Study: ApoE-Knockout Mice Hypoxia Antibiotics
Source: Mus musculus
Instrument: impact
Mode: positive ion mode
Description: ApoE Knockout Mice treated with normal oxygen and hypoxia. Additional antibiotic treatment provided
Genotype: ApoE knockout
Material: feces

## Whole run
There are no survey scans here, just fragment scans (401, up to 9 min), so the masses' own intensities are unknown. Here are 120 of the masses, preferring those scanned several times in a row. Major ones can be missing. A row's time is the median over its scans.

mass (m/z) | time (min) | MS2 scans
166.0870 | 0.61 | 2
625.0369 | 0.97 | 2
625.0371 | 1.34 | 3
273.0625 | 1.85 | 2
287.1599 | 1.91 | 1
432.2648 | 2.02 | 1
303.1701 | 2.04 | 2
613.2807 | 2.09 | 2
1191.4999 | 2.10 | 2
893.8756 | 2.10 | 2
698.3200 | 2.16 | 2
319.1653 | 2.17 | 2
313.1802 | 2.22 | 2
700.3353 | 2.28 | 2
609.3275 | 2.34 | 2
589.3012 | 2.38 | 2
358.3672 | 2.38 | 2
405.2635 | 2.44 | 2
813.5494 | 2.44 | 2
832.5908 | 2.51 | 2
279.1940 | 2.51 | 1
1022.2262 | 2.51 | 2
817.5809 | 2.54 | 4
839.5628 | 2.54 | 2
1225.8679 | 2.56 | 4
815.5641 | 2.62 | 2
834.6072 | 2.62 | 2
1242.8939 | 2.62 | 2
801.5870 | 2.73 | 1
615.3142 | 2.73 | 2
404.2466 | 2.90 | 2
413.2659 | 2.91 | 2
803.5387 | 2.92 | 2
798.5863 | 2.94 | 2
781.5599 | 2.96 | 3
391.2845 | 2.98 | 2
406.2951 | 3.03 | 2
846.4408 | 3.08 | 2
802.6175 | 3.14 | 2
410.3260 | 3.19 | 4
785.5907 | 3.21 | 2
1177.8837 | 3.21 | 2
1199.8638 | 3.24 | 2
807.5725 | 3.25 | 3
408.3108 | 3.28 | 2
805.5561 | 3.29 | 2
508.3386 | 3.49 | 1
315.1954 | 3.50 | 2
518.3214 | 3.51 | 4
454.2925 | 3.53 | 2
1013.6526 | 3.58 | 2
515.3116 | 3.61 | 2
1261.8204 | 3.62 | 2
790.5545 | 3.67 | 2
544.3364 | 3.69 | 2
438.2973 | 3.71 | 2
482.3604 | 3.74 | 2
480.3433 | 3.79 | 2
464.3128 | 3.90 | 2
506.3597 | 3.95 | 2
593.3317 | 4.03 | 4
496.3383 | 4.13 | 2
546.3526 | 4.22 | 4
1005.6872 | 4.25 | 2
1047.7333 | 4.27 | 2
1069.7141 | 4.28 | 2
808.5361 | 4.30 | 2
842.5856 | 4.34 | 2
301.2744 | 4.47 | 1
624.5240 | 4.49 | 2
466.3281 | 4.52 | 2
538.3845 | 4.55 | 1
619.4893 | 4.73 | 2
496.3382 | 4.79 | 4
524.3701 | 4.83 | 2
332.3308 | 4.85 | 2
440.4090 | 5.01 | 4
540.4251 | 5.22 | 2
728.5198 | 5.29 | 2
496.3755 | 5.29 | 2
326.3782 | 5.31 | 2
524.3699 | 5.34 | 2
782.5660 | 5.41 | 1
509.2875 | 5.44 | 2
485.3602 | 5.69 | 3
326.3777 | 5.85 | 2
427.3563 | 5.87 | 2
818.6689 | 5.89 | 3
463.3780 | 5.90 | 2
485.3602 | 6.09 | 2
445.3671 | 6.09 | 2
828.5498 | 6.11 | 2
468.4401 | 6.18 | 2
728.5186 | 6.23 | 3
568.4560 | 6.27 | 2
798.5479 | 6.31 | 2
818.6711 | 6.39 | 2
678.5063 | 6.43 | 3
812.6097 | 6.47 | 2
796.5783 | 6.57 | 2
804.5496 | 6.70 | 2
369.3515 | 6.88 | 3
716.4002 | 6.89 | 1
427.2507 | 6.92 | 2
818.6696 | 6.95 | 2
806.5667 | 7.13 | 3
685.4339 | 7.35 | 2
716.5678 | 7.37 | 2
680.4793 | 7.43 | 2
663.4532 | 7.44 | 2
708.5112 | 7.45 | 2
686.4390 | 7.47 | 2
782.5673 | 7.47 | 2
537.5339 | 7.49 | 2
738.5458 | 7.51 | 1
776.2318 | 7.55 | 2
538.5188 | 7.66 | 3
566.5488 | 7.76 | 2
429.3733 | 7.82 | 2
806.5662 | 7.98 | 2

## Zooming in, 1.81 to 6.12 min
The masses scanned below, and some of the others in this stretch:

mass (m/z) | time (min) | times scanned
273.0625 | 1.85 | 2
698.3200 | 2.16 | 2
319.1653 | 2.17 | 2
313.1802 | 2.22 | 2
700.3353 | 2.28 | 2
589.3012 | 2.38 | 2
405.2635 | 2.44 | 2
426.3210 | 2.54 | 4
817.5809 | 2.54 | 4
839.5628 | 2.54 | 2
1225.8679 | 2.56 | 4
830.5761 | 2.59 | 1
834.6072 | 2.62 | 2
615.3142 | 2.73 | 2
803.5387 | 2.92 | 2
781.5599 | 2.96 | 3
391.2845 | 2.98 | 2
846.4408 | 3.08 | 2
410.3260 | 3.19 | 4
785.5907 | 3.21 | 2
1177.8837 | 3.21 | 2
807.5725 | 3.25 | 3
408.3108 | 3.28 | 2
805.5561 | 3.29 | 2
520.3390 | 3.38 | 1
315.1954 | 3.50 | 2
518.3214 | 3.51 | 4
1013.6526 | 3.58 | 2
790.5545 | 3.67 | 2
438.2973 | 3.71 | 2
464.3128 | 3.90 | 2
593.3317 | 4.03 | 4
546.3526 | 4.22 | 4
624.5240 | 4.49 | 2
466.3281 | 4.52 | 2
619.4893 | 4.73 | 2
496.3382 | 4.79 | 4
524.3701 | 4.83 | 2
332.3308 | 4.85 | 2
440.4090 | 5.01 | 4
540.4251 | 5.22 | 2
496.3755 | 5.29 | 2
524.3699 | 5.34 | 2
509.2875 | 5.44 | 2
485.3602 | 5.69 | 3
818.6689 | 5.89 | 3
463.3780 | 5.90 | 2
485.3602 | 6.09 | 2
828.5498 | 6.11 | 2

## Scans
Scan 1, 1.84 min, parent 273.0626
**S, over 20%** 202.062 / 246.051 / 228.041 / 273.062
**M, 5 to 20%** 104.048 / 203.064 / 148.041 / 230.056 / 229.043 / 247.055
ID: Likely formula C12H8N4O4 ([M+H]+, ion C12H9N4O4+).
Candidates for C12H8N4O4 [M+H]+, with the chance of each:
  10-methyl-2,4-dioxobenzo[g]pteridine-7-carboxylic acid, Cn1c2nc(=O)[nH]c(=O)c-2nc2cc(C(=O)O)ccc21 (0.25)
  7-methyl-2,4-dioxo-1H-benzo[g]pteridine-8-carboxylic acid, Cc1cc2nc3c(=O)[nH]c(=O)[nH]c3nc2cc1C(=O)O (0.18)
  8-methyl-2,4-dioxo-1H-benzo[g]pteridine-7-carboxylic acid, Cc1cc2nc3[nH]c(=O)[nH]c(=O)c3nc2cc1C(=O)O (0.11)
  4-(2,6-dioxo-3,5-dihydropurin-8-yl)benzoic acid, O=C1NC(=O)C2N=C(c3ccc(C(=O)O)cc3)N=C2N1 (0.05)
  other (0.41)
Peak formulas, by exact mass:
  148.041: C8H6NO2+
  202.062: C10H8N3O2+ (C2HNO2 lost)
  228.041: C11H6N3O3+ (CH3NO lost)
  230.056: C11H8N3O3+ (HNCO lost)
  246.051: C11H8N3O4+ (HCN lost)
  273.062: C12H9N4O4+ (precursor)

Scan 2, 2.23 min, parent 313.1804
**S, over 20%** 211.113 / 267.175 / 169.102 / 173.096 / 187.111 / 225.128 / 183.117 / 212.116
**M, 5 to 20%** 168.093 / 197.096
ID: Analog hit: 9-hydroxy-1,4a-dimethyl-7-propan-2-yl-2,3,4,9,10,10a-hexahydrophenanthrene-1-carboxylic acid | CC(C)c1ccc2c(c1)C(O)CC1C(C)(C(=O)O)CCCC21C | [M+H-H2O]+ | delta +13.9793 | +O -H2. Ion formula C20H25O3+. Most simply CH2 oxidized to a carbonyl, position undetermined. The formula is firmer than the structure.
Peak formulas, by exact mass:
  168.093: C13H12+•
  169.102: C13H13+
  173.096: C12H13O+
  183.117: C14H15+
  187.111: C13H15O+
  197.096: C14H13O+
  211.113: C15H15O+
  225.128: C16H17O+ (C4H8O2 lost)
  267.175: C19H23O+ (CH2O2 lost)

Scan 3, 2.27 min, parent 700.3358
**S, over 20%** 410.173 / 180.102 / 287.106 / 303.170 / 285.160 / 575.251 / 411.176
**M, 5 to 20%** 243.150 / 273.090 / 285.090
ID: Likely formula C35H49N5O8S ([M+H]+, ion C35H50N5O8S+).
Candidates for C35H49N5O8S [M+H]+, with the chance of each:
  CCC1=C(C)C(Cc2[nH]c(Cc3[nH]c(CC4NC(=O)C(C)=C4CC)c(C)c3CCC(=O)O)c(CCC(=O)NCCS(=O)(=O)O)c2C)NC1=O (in silico) (0.06)
  CCC1=C(C)C(Cc2[nH]c(Cc3[nH]c(CC4NC(=O)C(C)=C4CC)c(C)c3CCC(=O)NCCS(=O)(=O)O)c(CCC(=O)O)c2C)NC1=O (in silico) (0.05)
  other (0.89)
Peak formulas, by exact mass:
  180.102: C10H14NO2+
  243.150: C15H19N2O+
  303.170: C17H23N2O3+

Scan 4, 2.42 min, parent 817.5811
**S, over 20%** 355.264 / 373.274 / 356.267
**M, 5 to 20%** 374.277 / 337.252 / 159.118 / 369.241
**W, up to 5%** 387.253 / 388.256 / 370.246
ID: The ion is C48H81O10+.
Peak formulas, by exact mass:
  159.118: C12H15+
  337.252: C24H33O+
  355.264: C24H35O2+
  369.241: C24H33O3+
  373.274: C24H37O3+
  387.253: C24H35O4+

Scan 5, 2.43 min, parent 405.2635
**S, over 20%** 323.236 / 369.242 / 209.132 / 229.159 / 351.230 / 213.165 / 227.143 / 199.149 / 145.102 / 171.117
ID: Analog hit: 3-alpha-7-beta-12-keto | CC(CCC(=O)O)C1CCC2C3C(O)CC4CC(O)CCC4(C)C3CC(=O)C12C | [M+H-H2O]+ | delta +15.9949 | +O. Ion formula C24H37O5+. The link is tentative.
Peak formulas, by exact mass:
  145.102: C11H13+
  171.117: C13H15+
  199.149: C15H19+
  209.132: C16H17+
  213.165: C16H21+
  227.143: C16H19O+
  229.159: C16H21O+
  323.236: C23H31O+
  351.230: C24H31O2+ (3 H2O lost)
  369.242: C24H33O3+ (2 H2O lost)

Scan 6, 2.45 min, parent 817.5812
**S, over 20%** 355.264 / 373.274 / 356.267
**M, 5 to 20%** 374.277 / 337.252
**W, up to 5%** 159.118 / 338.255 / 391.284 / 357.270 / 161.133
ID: The ion is C48H81O10+.
Peak formulas, by exact mass:
  159.118: C12H15+
  337.252: C24H33O+
  355.264: C24H35O2+
  373.274: C24H37O3+

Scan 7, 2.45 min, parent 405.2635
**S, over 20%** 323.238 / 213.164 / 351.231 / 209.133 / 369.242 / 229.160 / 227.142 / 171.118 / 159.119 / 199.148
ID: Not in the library, but it fragments like Dehydrocholic acid (CC(CCC(=O)O)C1CCC2C3C(=O)CC4CC(=O)CCC4(C)C3CC(=O)C12C) offset by +2.0157 = +H2. Likely C24H36O5, observed as [M+H]+. The formula is firmer than the structure.
Peak formulas, by exact mass:
  159.119: C12H15+
  171.118: C13H15+
  199.148: C15H19+
  209.133: C16H17+
  213.164: C16H21+
  229.160: C16H21O+
  323.238: C23H31O+
  351.231: C24H31O2+ (3 H2O lost)
  369.242: C24H33O3+ (2 H2O lost)

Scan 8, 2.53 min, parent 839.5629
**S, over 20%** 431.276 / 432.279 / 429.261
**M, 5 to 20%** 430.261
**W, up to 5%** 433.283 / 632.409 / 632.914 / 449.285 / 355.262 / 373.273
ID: The ion is C48H80NaO10+. Class: Steroids and steroid derivatives.

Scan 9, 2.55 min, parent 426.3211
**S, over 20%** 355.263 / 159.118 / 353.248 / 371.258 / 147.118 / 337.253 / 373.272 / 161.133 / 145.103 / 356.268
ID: Muricholic acid, CC(CCC(=O)O)C1CCC2C3C(O)C(O)C4CC(O)CCC4(C)C3CCC12C or a close isomer (C24H40O5, [M+NH4]+). Class: Steroids and steroid derivatives.
Candidates for C24H40O5 [M+NH4]+, with the chance of each:
  Muricholic acid, CC(CCC(=O)O)C1CCC2C3C(O)C(O)C4CC(O)CCC4(C)C3CCC12C (0.48)
  3beta,5alpha,6beta-Trihydroxycholan-24-oic Acid, CC(CCC(=O)O)C1CCC2C3CC(O)C4(O)CC(O)CCC4(C)C3CCC12C (0.07)
  3a,4b,7a-trihydroxy-5b-cholanoic acid, CC(CCC(=O)O)C1CCC2C3C(O)CC4C(O)C(O)CCC4(C)C3CCC12C (0.07)
  CC(CCC(=O)O)C1CC(O)C2C3CCC4CC(O)CCC4(C)C3C(O)CC12C (0.06)
  CC(CCC(=O)O)C1CCC2C3C(O)CC4CC(O)CCC4(C)C3C(O)CC12C (0.05)
  other (0.27)
Peak formulas, by exact mass:
  147.118: C11H15+
  159.118: C12H15+
  161.133: C12H17+
  337.253: C24H33O+
  355.263: C24H35O2+
  373.272: C24H37O3+ (2 H2O + NH3 lost)

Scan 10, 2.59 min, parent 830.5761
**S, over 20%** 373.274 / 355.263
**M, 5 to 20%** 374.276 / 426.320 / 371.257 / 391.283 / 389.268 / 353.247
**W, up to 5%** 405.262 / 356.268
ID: The ion is C48H80NO10+. Another ion of the same compound would help confirm this.
Peak formulas, by exact mass:
  353.247: C24H33O2+
  355.263: C24H35O2+
  371.257: C24H35O3+
  373.274: C24H37O3+
  389.268: C24H37O4+
  391.283: C24H39O4+
  426.320: C24H44NO5+

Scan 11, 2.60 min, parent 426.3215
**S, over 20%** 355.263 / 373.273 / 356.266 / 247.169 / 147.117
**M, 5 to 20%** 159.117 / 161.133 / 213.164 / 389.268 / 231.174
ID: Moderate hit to cholic acid, CC(CCC(=O)O)C1CCC2C3C(O)CC4CC(O)CCC4(C)C3CC(O)C12C; C24H40O5 as [M+NH4]+. The formula is firmer than the structure.
Peak formulas, by exact mass:
  147.117: C11H15+
  159.117: C12H15+
  161.133: C12H17+
  213.164: C16H21+
  355.263: C24H35O2+

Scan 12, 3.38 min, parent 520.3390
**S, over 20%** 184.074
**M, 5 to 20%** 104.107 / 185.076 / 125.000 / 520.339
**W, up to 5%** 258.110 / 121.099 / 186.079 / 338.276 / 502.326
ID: Fragments are those of a lysophosphatidylcholine. Mass fits LPC 18:2, C26H50NO7P, as [M+H]+.
Peak formulas, by exact mass:
  104.107: C5H14NO+
  125.000: C2H6O4P+
  184.074: C5H15NO4P+
  520.339: C26H51NO7P+ (precursor)

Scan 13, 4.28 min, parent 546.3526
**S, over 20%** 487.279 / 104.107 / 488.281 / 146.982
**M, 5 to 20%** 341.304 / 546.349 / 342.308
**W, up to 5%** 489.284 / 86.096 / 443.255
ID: LPC 18:0, C26H54NO7P, [M+Na]+ (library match). Branching and the place of the chain on the backbone are not determined.
Peak formulas, by exact mass:
  86.096: C5H12N+
  104.107: C5H14NO+
  146.982: C2H5NaO4P+
  341.304: C21H41O3+
  487.279: C23H45NaO7P+ (C3H9N lost)
  546.349: C26H54NNaO7P+ (precursor)

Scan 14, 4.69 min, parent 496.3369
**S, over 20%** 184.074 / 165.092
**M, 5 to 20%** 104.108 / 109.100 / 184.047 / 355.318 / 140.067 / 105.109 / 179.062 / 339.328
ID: The ion is C24H51NO7P+. Class: Glycerophospholipids.
Peak formulas, by exact mass:
  104.108: C5H14NO+
  165.092: C10H13O2+
  184.074: C5H15NO4P+
  339.328: C22H43O2+

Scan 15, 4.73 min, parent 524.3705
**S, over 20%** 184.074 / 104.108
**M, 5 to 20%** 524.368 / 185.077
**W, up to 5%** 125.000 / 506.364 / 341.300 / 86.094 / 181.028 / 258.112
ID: [M+H]+ of LPC 18:0, C26H54NO7P (rule-based lipid annotation).
Peak formulas, by exact mass:
  104.108: C5H14NO+
  125.000: C2H6O4P+
  184.074: C5H15NO4P+
  506.364: C26H53NO6P+ (H2O lost)
  524.368: C26H55NO7P+ (precursor)

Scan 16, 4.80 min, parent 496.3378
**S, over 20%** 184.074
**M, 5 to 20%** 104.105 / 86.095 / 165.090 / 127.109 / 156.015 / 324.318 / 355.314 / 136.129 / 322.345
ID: The ion is C24H51NO7P+.
Peak formulas, by exact mass:
  184.074: C5H15NO4P+
  322.345: C22H44N+

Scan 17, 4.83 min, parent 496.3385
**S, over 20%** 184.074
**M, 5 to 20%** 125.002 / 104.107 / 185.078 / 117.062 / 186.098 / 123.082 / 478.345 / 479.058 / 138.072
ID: lysophosphatidylcholine; LPC 16:0; C24H50NO7P; [M+H]+.
Peak formulas, by exact mass:
  104.107: C5H14NO+
  123.082: C8H11O+
  184.074: C5H15NO4P+

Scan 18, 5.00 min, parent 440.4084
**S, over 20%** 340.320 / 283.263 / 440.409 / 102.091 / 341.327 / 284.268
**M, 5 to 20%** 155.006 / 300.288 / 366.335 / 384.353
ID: Likely formula C27H53NO3 ([M+H]+, ion C27H54NO3+).
Candidates for C27H53NO3 [M+H]+, with the chance of each:
  CCCCCCCCCCCCCCCC(=O)OCCN1C(C)(C)CC(O)CC1(C)C (in silico) (0.21)
  other (0.79)
Peak formulas, by exact mass:
  102.091: C5H12NO+
  283.263: C18H35O2+
  300.288: C18H38NO2+
  340.320: C21H42NO2+
  366.335: C23H44NO2+ (C4H10O lost)
  440.409: C27H54NO3+ (precursor)

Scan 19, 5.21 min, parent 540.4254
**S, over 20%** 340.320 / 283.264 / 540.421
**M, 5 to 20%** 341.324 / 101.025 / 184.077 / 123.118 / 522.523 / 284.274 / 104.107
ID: The ion is C31H58NO6+.
Peak formulas, by exact mass:
  104.107: C5H14NO+
  123.118: C9H15+
  184.077: C12H10NO+
  283.264: C18H35O2+
  340.320: C21H42NO2+
  540.421: C31H58NO6+ (precursor)

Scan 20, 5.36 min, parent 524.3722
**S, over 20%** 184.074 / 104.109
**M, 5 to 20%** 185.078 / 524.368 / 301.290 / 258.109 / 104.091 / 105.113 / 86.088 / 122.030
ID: The ion is C26H55NO7P+.
Peak formulas, by exact mass:
  184.074: C5H15NO4P+
  258.109: C8H21NO6P+
  524.368: C26H55NO7P+ (precursor)

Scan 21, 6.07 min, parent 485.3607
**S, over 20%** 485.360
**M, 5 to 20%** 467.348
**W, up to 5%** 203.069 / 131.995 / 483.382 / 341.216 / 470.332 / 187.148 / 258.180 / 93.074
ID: The ion is C29H50NaO4+. Another ion of the same compound would help confirm this.
Peak formulas, by exact mass:
  203.069: C10H12NaO3+
  467.348: C29H48NaO3+ (H2O lost)
  485.360: C29H50NaO4+ (precursor)

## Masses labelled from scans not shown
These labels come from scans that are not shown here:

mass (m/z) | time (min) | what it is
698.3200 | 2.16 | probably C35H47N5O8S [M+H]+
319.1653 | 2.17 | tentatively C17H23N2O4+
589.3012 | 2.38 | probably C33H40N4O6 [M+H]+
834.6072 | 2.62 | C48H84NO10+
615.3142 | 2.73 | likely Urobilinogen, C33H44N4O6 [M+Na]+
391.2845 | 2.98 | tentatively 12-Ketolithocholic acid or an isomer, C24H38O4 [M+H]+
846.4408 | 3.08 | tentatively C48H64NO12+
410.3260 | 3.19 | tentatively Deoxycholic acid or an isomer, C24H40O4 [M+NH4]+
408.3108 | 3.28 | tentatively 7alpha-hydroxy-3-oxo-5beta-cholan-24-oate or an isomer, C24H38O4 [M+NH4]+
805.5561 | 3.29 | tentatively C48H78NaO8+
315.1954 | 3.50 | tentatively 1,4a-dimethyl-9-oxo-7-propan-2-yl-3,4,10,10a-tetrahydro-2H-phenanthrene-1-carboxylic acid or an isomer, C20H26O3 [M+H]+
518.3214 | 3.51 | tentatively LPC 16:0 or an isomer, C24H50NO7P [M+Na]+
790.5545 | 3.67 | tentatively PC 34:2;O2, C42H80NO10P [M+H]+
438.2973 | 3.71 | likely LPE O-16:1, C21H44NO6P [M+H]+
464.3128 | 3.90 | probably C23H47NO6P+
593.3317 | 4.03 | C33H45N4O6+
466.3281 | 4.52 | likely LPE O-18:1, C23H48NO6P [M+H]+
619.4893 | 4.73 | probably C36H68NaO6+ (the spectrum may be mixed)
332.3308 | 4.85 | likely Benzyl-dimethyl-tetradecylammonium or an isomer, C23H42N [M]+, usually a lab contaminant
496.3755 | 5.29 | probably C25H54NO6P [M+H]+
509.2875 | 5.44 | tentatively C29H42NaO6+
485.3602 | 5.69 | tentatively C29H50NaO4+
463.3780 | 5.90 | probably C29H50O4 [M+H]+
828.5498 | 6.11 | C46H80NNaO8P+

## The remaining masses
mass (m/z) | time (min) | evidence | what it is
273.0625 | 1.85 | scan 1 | probably C12H8N4O4 [M+H]+
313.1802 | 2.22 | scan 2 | C20H25O3+
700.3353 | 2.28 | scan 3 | probably C35H49N5O8S [M+H]+
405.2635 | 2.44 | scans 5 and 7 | probably C24H36O5 [M+H]+
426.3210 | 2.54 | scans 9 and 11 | Muricholic acid or an isomer, C24H40O5 [M+NH4]+
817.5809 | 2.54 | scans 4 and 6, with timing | probably [2M+H]+ of the molecule that gives 426.3210 (Muricholic acid or an isomer)
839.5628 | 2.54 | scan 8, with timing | probably [2M+Na]+ of the molecule that gives 426.3210 (Muricholic acid or an isomer)
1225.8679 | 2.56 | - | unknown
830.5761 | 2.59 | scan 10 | probably C48H80NO10+
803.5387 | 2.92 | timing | probably [2M+Na]+ of the molecule that gives 391.2845 (tentatively 12-Ketolithocholic acid or an isomer)
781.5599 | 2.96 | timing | probably [2M+H]+ of the molecule that gives 391.2845 (tentatively 12-Ketolithocholic acid or an isomer)
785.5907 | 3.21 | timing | probably [2M+H]+ of the molecule that gives 410.3260 (tentatively Deoxycholic acid or an isomer)
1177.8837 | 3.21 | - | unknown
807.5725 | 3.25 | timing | probably [2M+Na]+ of the molecule that gives 410.3260 (tentatively Deoxycholic acid or an isomer)
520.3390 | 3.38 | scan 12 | LPC 18:2, C26H50NO7P [M+H]+
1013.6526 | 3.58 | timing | probably [2M+Na]+ of the molecule that gives 518.3214 (tentatively LPC 16:0 or an isomer)
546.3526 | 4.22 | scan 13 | putatively LPC 18:0, C26H54NO7P [M+Na]+
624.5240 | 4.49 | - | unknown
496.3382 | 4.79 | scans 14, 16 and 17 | LPC 16:0, C24H50NO7P [M+H]+
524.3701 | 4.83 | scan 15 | LPC 18:0, C26H54NO7P [M+H]+
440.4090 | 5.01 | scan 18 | probably C27H53NO3 [M+H]+
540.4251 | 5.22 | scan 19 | C31H58NO6+
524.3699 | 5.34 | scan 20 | C26H55NO7P+
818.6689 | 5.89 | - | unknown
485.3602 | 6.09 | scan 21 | probably C29H50NaO4+

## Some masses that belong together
- At 2.54 min, 3 masses probably come from one molecule, Muricholic acid or an isomer (C24H40O5): 426.3210 [M+NH4]+, 817.5809 [2M+H]+ and 839.5628 [2M+Na]+.
- At 2.98 min, 3 masses probably come from one molecule, tentatively 12-Ketolithocholic acid or an isomer (C24H38O4): 391.2845 [M+H]+, 781.5599 [2M+H]+ and 803.5387 [2M+Na]+.
- At 3.19 min, 3 masses probably come from one molecule, tentatively Deoxycholic acid or an isomer (C24H40O4): 410.3260 [M+NH4]+, 785.5907 [2M+H]+ and 807.5725 [2M+Na]+.
- At 3.51 min, 2 masses probably come from one molecule, tentatively LPC 16:0 or an isomer (C24H50NO7P): 518.3214 [M+Na]+ and 1013.6526 [2M+Na]+.